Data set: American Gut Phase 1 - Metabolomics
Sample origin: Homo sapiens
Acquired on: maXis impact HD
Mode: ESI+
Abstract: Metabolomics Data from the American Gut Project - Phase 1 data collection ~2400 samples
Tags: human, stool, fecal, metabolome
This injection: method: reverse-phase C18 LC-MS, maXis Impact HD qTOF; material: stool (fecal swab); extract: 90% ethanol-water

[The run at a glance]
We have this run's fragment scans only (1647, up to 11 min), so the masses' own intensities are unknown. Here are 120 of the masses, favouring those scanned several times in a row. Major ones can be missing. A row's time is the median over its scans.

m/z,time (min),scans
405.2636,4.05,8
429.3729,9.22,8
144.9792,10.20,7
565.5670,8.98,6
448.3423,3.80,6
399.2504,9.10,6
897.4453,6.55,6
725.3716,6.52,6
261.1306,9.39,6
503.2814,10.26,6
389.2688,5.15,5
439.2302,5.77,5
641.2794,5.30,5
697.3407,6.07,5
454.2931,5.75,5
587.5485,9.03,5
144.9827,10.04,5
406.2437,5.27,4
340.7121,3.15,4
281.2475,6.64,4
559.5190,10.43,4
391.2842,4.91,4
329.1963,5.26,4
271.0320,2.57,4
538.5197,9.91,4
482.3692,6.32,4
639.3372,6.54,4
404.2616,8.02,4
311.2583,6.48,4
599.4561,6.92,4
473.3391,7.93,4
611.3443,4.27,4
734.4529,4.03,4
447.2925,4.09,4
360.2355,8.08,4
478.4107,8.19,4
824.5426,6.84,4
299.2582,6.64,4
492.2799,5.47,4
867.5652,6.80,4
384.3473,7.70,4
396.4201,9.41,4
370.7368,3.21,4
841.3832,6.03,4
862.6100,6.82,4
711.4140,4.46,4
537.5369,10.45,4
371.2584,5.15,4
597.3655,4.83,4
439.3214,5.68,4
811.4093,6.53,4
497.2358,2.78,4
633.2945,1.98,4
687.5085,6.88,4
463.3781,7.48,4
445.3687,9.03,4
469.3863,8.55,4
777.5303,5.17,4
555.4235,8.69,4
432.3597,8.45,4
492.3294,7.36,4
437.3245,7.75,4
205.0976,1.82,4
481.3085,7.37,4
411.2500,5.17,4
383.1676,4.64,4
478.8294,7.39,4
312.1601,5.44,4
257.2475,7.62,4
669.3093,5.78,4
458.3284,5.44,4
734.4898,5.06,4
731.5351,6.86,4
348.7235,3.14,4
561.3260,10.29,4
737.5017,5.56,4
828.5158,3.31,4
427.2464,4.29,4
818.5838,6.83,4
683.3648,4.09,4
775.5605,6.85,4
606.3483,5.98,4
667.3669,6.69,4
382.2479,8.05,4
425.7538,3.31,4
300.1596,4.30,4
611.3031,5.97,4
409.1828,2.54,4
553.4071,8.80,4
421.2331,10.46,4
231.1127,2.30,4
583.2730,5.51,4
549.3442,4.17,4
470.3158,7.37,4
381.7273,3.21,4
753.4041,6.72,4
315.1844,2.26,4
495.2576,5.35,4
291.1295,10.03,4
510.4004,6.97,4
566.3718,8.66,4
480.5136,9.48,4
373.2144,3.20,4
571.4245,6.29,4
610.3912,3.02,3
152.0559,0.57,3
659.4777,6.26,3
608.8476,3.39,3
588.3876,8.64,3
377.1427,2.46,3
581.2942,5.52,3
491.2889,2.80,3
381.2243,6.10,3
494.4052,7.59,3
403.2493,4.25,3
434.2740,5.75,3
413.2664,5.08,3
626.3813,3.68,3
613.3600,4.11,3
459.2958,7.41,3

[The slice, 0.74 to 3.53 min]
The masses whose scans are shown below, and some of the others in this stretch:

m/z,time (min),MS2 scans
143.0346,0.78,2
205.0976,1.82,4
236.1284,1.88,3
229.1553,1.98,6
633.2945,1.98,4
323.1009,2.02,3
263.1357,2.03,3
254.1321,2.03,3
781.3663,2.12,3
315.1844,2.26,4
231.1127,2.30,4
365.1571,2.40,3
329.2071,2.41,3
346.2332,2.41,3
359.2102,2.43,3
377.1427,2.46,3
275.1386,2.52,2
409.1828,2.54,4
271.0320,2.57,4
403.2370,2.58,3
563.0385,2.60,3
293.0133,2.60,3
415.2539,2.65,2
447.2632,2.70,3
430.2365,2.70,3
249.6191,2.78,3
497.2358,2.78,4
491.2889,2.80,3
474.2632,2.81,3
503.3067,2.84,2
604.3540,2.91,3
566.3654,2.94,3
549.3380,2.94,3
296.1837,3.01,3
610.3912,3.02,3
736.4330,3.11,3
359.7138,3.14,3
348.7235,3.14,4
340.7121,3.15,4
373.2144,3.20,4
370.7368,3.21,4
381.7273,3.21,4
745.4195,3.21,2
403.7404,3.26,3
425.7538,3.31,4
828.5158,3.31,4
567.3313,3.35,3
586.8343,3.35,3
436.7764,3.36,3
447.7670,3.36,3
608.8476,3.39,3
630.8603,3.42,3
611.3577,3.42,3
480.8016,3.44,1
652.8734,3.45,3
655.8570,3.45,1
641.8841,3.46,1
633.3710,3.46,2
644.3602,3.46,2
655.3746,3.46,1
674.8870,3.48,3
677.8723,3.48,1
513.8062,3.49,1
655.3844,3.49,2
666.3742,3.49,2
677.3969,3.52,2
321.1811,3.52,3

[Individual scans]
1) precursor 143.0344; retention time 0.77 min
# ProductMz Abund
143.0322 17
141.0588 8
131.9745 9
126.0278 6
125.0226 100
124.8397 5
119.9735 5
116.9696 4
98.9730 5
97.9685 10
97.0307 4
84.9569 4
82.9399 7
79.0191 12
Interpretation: Ion C6H7O4+, likely [M+H]+ of C6H6O4; structure open. Estimated probability 0.92.
Peaks: 125.0226 C6H5O3+ (H2O lost); 143.0322 precursor
Candidates for C6H6O4 [M+H]+, with the chance of each: cis,cis-muconic acid, O=C(O)C=CC=CC(=O)O (13%); 4-hydroxymuconic semialdehyde, O=CC=C(O)C=CC(=O)O (6%); 5-hydroxymethyl-2-furancarboxylic acid, O=C(O)c1ccc(CO)o1 (4%); something else (77%)

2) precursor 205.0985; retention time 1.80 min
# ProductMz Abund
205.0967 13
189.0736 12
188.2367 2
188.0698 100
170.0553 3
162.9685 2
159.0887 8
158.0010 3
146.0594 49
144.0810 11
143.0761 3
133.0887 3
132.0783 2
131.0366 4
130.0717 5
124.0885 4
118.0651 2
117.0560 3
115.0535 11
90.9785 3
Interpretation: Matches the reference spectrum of Tryptophan. Formula C11H12N2O2, ion [M+H]+, structure NC(Cc1c[nH]c2ccccc12)C(=O)O. Alternative with the same formula: O=C(O)CNCc1c[nH]c2ccccc12.
Peaks: 118.0651 C8H8N+ (C3H5NO2 lost); 144.0810 C10H10N+ (CH3NO2 lost); 146.0594 C9H8NO+ (C2H5NO lost); 188.0698 C11H10NO2+ (NH3 lost); 205.0967 precursor

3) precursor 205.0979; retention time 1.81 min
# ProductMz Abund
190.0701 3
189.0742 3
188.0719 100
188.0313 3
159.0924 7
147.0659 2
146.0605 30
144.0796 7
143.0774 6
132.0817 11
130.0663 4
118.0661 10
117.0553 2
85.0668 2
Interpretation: Tryptophan, C11H12N2O2, [M+H]+, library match (level 2). SMILES NC(Cc1c[nH]c2ccccc12)C(=O)O The isomer O=C(O)CNCc1c[nH]c2ccccc12 fits about as well.
Peaks: 144.0796 C10H10N+ (CH3NO2 lost); 146.0605 C9H8NO+ (C2H5NO lost); 159.0924 C10H11N2+ (CH2O2 lost)

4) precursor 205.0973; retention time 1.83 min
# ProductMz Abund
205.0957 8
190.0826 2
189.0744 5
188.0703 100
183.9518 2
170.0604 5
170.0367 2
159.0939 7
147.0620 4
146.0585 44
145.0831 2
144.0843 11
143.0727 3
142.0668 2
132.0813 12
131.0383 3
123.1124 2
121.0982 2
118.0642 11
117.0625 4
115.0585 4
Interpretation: Level 2: Tryptophan | C11H12N2O2 | [M+H]+ | c12ccccc1[nH]cc2CC(N)C(=O)O The spectrum does not separate it from O=C(O)CNCc1c[nH]c2ccccc12.
Peaks: 118.0642 C8H8N+ (C3H5NO2 lost); 132.0813 C9H10N+ (C2H3NO2 lost); 170.0604 C11H8NO+ (H2O + NH3 lost); 188.0703 C11H10NO2+ (NH3 lost); 205.0957 precursor

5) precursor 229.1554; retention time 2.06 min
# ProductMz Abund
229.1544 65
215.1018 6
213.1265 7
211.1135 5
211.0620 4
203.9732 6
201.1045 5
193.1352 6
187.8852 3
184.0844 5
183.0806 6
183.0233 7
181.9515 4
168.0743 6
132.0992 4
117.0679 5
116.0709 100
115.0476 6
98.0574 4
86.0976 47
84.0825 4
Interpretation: Ion C11H21N2O3+, likely [M+H]+ of C11H20N2O3; structure open. Estimated probability 0.96.
Peaks: 116.0709 C5H10NO2+ (C6H11NO lost); 229.1544 precursor
Candidates for C11H20N2O3 [M+H]+, with the chance of each: Leucylproline, CC(C)CC(N)C(=O)N1CCCC1C(=O)O (10%); H-Ile-Pro-OH, CCC(C)C(N)C(=O)N1CCCC1C(=O)O (5%); something else (85%)

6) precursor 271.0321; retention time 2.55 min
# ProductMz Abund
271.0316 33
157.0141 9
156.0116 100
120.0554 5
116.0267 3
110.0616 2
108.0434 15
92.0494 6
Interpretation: Putatively sulfamethizole (C9H10N4O2S2, [M+H]+): n1nc(NS(=O)(=O)c2ccc(N)cc2)sc1C.
Peaks: 92.0494 C6H6N+ (piece *c1ccc(N)cc1); 108.0434 C6H6NO+ (C3H5N3OS2 lost); 116.0267 C3H6N3S+ (C6H5NO2S lost); 156.0116 C6H6NO2S+ (piece *S(=O)(=O)c1ccc(N)cc1); 271.0316 precursor

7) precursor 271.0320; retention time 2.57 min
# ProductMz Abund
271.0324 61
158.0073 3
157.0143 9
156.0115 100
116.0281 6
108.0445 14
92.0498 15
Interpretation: [M+H]+ of sulfamethizole (C9H10N4O2S2); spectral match. n1nc(NS(=O)(=O)c2ccc(N)cc2)sc1C.
Peaks: 92.0498 C6H6N+ (piece *c1ccc(N)cc1); 108.0445 C6H6NO+ (C3H5N3OS2 lost); 116.0281 C3H6N3S+ (C6H5NO2S lost); 156.0115 C6H6NO2S+ (piece *S(=O)(=O)c1ccc(N)cc1); 271.0324 precursor

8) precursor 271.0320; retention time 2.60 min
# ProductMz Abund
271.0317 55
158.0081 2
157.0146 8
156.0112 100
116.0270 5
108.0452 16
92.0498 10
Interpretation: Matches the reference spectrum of sulfamethizole. Formula C9H10N4O2S2, ion [M+H]+, structure Cc1nnc(NS(=O)(=O)c2ccc(N)cc2)s1.
Peaks: 92.0498 C6H6N+ (piece *c1ccc(N)cc1); 116.0270 C3H6N3S+ (C6H5NO2S lost); 156.0112 C6H6NO2S+ (piece *S(=O)(=O)c1ccc(N)cc1); 158.0081 C6H8NS2+ (C3H3N3O2 lost); 271.0317 precursor

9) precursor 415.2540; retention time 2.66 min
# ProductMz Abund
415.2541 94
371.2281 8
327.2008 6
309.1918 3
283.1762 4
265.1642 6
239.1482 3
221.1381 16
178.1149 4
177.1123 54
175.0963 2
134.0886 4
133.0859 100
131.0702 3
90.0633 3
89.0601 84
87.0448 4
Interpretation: [M+H]+, C18H38O10, OCCOCCOCCOCCOCCOCCOCCOCCOCCO, Nonaethylene glycol [level 2].
Peaks: 87.0448 C4H7O2+; 89.0601 C4H9O2+ (piece *CCOCCO); 131.0702 C6H11O3+; 133.0859 C6H13O3+ (piece *CCOCCOCCO); 175.0963 C8H15O4+; 177.1123 C8H17O4+ (piece *CCOCCOCCOCCO); 221.1381 C10H21O5+ (piece *CCOCCOCCOCCOCCO); 239.1482 C10H23O6+ (piece *OCCOCCOCCOCCOCCO); 265.1642 C12H25O6+ (piece *CCOCCOCCOCCOCCOCCO); 283.1762 C12H27O7+ (piece *OCCOCCOCCOCCOCCOCCO); 309.1918 C14H29O7+ (piece *CCOCCOCCOCCOCCOCCOCCO); 327.2008 C14H31O8+ (piece *OCCOCCOCCOCCOCCOCCOCCO); 371.2281 C16H35O9+ (C2H4O lost); 415.2541 precursor

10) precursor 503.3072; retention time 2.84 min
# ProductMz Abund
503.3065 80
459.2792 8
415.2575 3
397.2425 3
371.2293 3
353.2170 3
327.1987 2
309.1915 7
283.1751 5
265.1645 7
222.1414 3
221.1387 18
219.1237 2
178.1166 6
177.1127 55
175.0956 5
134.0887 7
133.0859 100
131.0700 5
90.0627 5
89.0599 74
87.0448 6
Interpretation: Level 2: undecaethylene glycol | C22H46O12 | [M+H]+ | O(CCOCCO)CCOCCOCCOCCOCCOCCOCCOCCOCCO.
Peaks: 87.0448 C4H7O2+; 89.0599 C4H9O2+ (piece *CCOCCO); 131.0700 C6H11O3+; 133.0859 C6H13O3+ (piece *CCOCCOCCO); 175.0956 C8H15O4+; 177.1127 C8H17O4+ (piece *CCOCCOCCOCCO); 221.1387 C10H21O5+ (piece *CCOCCOCCOCCOCCO); 265.1645 C12H25O6+ (piece *CCOCCOCCOCCOCCOCCO); 283.1751 C12H27O7+ (piece *OCCOCCOCCOCCOCCOCCO); 327.1987 C14H31O8+ (piece *OCCOCCOCCOCCOCCOCCOCCO); 503.3065 precursor

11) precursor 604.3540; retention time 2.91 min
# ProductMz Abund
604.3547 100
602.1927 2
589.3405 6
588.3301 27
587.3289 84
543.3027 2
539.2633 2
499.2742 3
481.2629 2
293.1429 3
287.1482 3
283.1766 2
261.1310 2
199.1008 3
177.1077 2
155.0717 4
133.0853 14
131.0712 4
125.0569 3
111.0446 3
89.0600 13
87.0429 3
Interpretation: Ion C26H54NO14+, likely [M+NH4]+ of C26H50O14; structure open. Estimated probability 0.92.
Peaks: 89.0600 C4H9O2+; 111.0446 C6H7O2+; 133.0853 C6H13O3+; 587.3289 C26H51O14+ (NH3 lost); 604.3547 precursor

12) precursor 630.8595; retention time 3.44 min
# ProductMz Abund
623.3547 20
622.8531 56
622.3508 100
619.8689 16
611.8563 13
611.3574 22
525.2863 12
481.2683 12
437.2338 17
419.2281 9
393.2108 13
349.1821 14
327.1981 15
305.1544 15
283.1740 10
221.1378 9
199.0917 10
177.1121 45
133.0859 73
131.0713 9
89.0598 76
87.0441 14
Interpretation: Low-mass fragments fit 133.0859 C6H13O3+, 89.0598 C4H9O2+, 87.0441 C4H7O2+. Commonly read as 133.0859 (polyethylene glycol unit), 89.0598 (polyethylene glycol unit), though other structures fit.

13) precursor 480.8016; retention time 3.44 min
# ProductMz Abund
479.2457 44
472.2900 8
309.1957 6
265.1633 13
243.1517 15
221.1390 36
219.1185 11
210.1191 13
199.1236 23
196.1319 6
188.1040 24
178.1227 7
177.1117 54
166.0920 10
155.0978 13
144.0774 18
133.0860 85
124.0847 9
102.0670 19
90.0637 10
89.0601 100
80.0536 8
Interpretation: Low-mass fragments fit 133.0860 C6H13O3+, 89.0601 C4H9O2+. Commonly read as 133.0860 (polyethylene glycol unit), 89.0601 (polyethylene glycol unit), though other structures fit.

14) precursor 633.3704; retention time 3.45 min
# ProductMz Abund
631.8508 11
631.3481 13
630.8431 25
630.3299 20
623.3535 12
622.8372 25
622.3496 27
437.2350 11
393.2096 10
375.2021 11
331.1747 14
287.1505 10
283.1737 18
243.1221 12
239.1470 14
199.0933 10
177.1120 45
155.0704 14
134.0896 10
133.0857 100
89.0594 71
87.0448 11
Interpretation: [M+H]+ of C28H56O15; best candidate, uncertain: COC(=O)CCOCCOCCOCCOCCOCCOCCOCCOCCOCCOCCOCCOCCO. A better scan would help confirm this. Estimated probability 0.62.
Peaks: 87.0448 C4H7O2+; 89.0594 C4H9O2+; 133.0857 C6H13O3+; 155.0704 C8H11O3+; 177.1120 C8H17O4+; 239.1470 C10H23O6+; 243.1221 C12H19O5+; 283.1737 C12H27O7+; 331.1747 C16H27O7+
Candidates for C28H56O15 [M+H]+, with the chance of each: COC(=O)CCOCCOCCOCCOCCOCCOCCOCCOCCOCCOCCOCCOCCO (62%); something else (38%)

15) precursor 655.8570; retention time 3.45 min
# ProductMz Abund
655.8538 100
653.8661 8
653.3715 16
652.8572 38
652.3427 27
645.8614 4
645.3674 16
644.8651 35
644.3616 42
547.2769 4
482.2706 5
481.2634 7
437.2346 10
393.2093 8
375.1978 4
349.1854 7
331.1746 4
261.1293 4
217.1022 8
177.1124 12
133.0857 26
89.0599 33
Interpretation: Low-mass fragments fit 89.0599 C4H9O2+. Commonly read as 89.0599 (polyethylene glycol unit), though other structures fit.

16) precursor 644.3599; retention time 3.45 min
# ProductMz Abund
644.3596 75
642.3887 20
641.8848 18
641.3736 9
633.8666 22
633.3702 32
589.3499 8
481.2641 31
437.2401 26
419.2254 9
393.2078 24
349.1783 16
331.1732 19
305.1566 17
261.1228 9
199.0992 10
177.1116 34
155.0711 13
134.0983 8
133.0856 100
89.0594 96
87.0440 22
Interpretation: Low-mass fragments fit 89.0594 C4H9O2+, 87.0440 C4H7O2+. Commonly read as 89.0594 (polyethylene glycol unit), though other structures fit.

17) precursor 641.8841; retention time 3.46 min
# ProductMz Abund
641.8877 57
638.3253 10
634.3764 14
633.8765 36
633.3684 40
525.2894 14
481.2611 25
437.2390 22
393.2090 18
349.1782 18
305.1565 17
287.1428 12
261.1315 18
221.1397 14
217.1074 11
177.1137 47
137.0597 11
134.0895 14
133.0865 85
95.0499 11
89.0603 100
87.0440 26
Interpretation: Low-mass fragments fit 133.0865 C6H13O3+, 95.0499 C6H7O+, 89.0603 C4H9O2+, 87.0440 C4H7O2+. Commonly read as 133.0865 (polyethylene glycol unit), 89.0603 (polyethylene glycol unit), though other structures fit.

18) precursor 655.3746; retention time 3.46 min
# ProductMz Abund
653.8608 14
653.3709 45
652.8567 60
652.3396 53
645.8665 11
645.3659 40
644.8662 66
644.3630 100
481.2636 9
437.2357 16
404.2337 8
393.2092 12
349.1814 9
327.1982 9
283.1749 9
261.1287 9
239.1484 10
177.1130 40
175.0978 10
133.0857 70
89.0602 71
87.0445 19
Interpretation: Low-mass fragments fit 89.0602 C4H9O2+, 87.0445 C4H7O2+. Commonly read as 89.0602 (polyethylene glycol unit), though other structures fit.

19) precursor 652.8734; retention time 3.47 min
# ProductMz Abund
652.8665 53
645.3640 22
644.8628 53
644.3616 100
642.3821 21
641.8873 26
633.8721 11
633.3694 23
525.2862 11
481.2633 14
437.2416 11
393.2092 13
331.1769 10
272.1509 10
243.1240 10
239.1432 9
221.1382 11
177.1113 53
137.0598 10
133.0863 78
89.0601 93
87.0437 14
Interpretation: Low-mass fragments fit 133.0863 C6H13O3+, 89.0601 C4H9O2+, 87.0437 C4H7O2+. Commonly read as 133.0863 (polyethylene glycol unit), 89.0601 (polyethylene glycol unit), though other structures fit.

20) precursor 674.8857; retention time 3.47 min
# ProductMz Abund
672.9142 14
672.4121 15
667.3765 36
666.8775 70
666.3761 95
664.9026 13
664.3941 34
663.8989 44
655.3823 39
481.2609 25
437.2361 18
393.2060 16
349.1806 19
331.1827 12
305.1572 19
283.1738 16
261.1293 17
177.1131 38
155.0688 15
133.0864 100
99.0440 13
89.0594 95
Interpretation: Low-mass fragments fit 133.0864 C6H13O3+, 89.0594 C4H9O2+. Commonly read as 133.0864 (polyethylene glycol unit), 89.0594 (polyethylene glycol unit), though other structures fit.

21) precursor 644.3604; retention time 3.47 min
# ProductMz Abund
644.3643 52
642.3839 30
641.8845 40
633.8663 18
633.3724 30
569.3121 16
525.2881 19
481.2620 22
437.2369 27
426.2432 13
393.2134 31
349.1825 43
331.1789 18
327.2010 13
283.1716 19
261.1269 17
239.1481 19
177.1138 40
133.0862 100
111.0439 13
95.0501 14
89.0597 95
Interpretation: Low-mass fragments fit 133.0862 C6H13O3+, 89.0597 C4H9O2+. Commonly read as 133.0862 (polyethylene glycol unit), 89.0597 (polyethylene glycol unit), though other structures fit.

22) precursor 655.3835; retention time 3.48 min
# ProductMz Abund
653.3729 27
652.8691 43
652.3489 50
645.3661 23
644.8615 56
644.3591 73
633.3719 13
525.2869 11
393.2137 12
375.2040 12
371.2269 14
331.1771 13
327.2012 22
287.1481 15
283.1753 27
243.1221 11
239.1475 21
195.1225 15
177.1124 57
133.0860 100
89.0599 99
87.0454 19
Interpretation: Low-mass fragments fit 133.0860 C6H13O3+, 89.0599 C4H9O2+. Commonly read as 133.0860 (polyethylene glycol unit), 89.0599 (polyethylene glycol unit), though other structures fit.

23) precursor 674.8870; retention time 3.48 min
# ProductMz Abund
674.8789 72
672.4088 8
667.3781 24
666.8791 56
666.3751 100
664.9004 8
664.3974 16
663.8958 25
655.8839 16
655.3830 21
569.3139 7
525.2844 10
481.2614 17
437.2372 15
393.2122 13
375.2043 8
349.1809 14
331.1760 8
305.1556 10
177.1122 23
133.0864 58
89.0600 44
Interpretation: Low-mass fragments fit 133.0864 C6H13O3+, 89.0600 C4H9O2+. Commonly read as 133.0864 (polyethylene glycol unit), 89.0600 (polyethylene glycol unit), though other structures fit.

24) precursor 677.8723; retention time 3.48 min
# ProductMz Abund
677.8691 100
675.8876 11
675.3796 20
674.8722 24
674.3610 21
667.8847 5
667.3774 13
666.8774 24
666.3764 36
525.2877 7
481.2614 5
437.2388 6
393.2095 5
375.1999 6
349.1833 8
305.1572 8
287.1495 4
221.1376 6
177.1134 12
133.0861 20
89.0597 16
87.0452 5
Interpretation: Low-mass fragments fit 133.0861 C6H13O3+, 89.0597 C4H9O2+. Commonly read as 133.0861 (polyethylene glycol unit), 89.0597 (polyethylene glycol unit), though other structures fit.

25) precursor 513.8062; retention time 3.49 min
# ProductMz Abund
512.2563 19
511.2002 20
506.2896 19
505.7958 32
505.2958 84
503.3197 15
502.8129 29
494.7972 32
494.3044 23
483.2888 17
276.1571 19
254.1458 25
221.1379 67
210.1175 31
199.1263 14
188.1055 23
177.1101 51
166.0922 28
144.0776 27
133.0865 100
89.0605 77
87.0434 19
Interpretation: Low-mass fragments fit 133.0865 C6H13O3+, 89.0605 C4H9O2+, 87.0434 C4H7O2+. Commonly read as 133.0865 (polyethylene glycol unit), 89.0605 (polyethylene glycol unit), though other structures fit.

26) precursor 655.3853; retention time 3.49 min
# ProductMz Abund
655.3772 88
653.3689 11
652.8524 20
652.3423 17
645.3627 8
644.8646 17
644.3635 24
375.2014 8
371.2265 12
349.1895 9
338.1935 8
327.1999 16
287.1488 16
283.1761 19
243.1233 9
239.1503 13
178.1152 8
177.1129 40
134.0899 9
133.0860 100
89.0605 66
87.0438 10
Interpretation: Low-mass fragments fit 133.0860 C6H13O3+, 89.0605 C4H9O2+, 87.0438 C4H7O2+. Commonly read as 133.0860 (polyethylene glycol unit), 89.0605 (polyethylene glycol unit), though other structures fit.

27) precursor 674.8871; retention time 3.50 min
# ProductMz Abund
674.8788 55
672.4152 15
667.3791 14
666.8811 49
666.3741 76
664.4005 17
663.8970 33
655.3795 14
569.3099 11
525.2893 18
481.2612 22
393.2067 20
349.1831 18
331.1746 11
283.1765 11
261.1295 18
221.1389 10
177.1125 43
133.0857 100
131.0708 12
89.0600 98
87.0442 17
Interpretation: Low-mass fragments fit 131.0708 C6H11O3+, 89.0600 C4H9O2+, 87.0442 C4H7O2+. Commonly read as 89.0600 (polyethylene glycol unit), though other structures fit.

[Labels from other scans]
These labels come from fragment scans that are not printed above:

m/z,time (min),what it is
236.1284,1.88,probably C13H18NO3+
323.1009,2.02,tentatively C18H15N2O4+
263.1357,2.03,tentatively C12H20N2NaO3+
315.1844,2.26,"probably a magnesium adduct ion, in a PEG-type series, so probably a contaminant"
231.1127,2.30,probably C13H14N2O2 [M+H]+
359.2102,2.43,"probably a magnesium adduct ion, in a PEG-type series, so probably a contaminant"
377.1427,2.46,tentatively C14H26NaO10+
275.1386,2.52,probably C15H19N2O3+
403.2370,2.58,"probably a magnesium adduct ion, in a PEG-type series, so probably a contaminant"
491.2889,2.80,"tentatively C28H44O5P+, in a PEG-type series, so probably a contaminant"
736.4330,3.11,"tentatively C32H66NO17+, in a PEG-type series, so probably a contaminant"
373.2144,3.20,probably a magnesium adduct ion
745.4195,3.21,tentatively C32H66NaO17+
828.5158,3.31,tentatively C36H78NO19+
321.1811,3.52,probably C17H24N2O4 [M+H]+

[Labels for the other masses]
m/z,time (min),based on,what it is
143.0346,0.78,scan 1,probably C6H6O4 [M+H]+
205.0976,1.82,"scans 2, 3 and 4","putatively Tryptophan or an isomer, C11H12N2O2 [M+H]+"
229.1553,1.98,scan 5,probably C11H20N2O3 [M+H]+
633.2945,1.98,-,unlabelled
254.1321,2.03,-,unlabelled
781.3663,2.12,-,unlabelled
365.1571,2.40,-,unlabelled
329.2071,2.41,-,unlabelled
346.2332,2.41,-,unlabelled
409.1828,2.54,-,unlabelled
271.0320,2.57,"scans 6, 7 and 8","putatively sulfamethizole, C9H10N4O2S2 [M+H]+, often an added standard"
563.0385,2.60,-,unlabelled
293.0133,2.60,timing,"probably [M+Na]+ of the molecule that gives 271.0320 (putatively sulfamethizole), often an added standard"
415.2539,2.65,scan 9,"putatively Nonaethylene glycol, C18H38O10 [M+H]+, usually a lab contaminant"
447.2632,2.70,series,"likely a PEG-type polymer or detergent, one of a series 44.026 Da apart in neutral mass"
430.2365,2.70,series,"likely a PEG-type polymer or detergent, one of a series 44.026 Da apart in neutral mass"
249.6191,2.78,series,"likely a PEG-type polymer or detergent, one of a series 44.026 Da apart in neutral mass"
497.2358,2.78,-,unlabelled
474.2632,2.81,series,"likely a PEG-type polymer or detergent, one of a series 44.026 Da apart in neutral mass"
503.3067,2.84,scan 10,"putatively undecaethylene glycol, C22H46O12 [M+H]+, usually a lab contaminant"
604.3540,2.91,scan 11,"probably C26H50O14 [M+NH4]+, in a PEG-type series, so probably a contaminant"
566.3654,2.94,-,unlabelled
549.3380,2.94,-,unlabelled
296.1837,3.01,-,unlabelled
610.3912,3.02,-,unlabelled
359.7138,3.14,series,"likely a PEG-type polymer or detergent, one of a series 44.026 Da apart in neutral mass"
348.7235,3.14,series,"likely a PEG-type polymer or detergent, one of a series 44.026 Da apart in neutral mass"
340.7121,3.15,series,"likely a PEG-type polymer or detergent, one of a series 44.026 Da apart in neutral mass"
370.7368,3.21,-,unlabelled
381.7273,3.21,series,"likely a PEG-type polymer or detergent, one of a series 44.026 Da apart in neutral mass"
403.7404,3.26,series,"likely a PEG-type polymer or detergent, one of a series 44.026 Da apart in neutral mass"
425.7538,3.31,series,"likely a PEG-type polymer or detergent, one of a series 44.026 Da apart in neutral mass"
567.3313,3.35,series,"likely a PEG-type polymer or detergent, one of a series 44.026 Da apart in neutral mass"
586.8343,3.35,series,"likely a PEG-type polymer or detergent, one of a series 44.026 Da apart in neutral mass"
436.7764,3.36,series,"likely a PEG-type polymer or detergent, one of a series 44.026 Da apart in neutral mass"
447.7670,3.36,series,"likely a PEG-type polymer or detergent, one of a series 44.026 Da apart in neutral mass"
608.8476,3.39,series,"likely a PEG-type polymer or detergent, one of a series 44.026 Da apart in neutral mass"
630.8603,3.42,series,"likely a PEG-type polymer or detergent, one of a series 44.026 Da apart in neutral mass"
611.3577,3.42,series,"likely a PEG-type polymer or detergent, one of a series 44.026 Da apart in neutral mass"
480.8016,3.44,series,"likely a PEG-type polymer or detergent, one of a series 44.026 Da apart in neutral mass"
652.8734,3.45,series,"likely a PEG-type polymer or detergent, one of a series 44.026 Da apart in neutral mass"
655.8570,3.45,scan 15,unlabelled
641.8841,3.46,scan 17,unlabelled
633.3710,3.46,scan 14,"tentatively COC(=O)CCOCCOCCOCCOCCOCCOCCOCCOCCOCCOCCOCCOCCO, C28H56O15 [M+H]+, usually a lab contaminant"
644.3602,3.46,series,"likely a PEG-type polymer or detergent, one of a series 44.026 Da apart in neutral mass"
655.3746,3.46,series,"likely a PEG-type polymer or detergent, one of a series 44.026 Da apart in neutral mass"
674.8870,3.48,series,"likely a PEG-type polymer or detergent, one of a series 44.026 Da apart in neutral mass"
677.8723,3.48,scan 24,unlabelled
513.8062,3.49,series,"likely a PEG-type polymer or detergent, one of a series 44.026 Da apart in neutral mass"
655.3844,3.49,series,"likely a PEG-type polymer or detergent, one of a series 44.026 Da apart in neutral mass"
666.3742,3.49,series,"likely a PEG-type polymer or detergent, one of a series 44.026 Da apart in neutral mass"
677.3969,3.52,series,"likely a PEG-type polymer or detergent, one of a series 44.026 Da apart in neutral mass"

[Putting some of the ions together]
- At 2.57 min, 2 masses probably come from one molecule, putatively sulfamethizole (C9H10N4O2S2), often an added standard: 271.0320 [M+H]+ and 293.0133 [M+Na]+.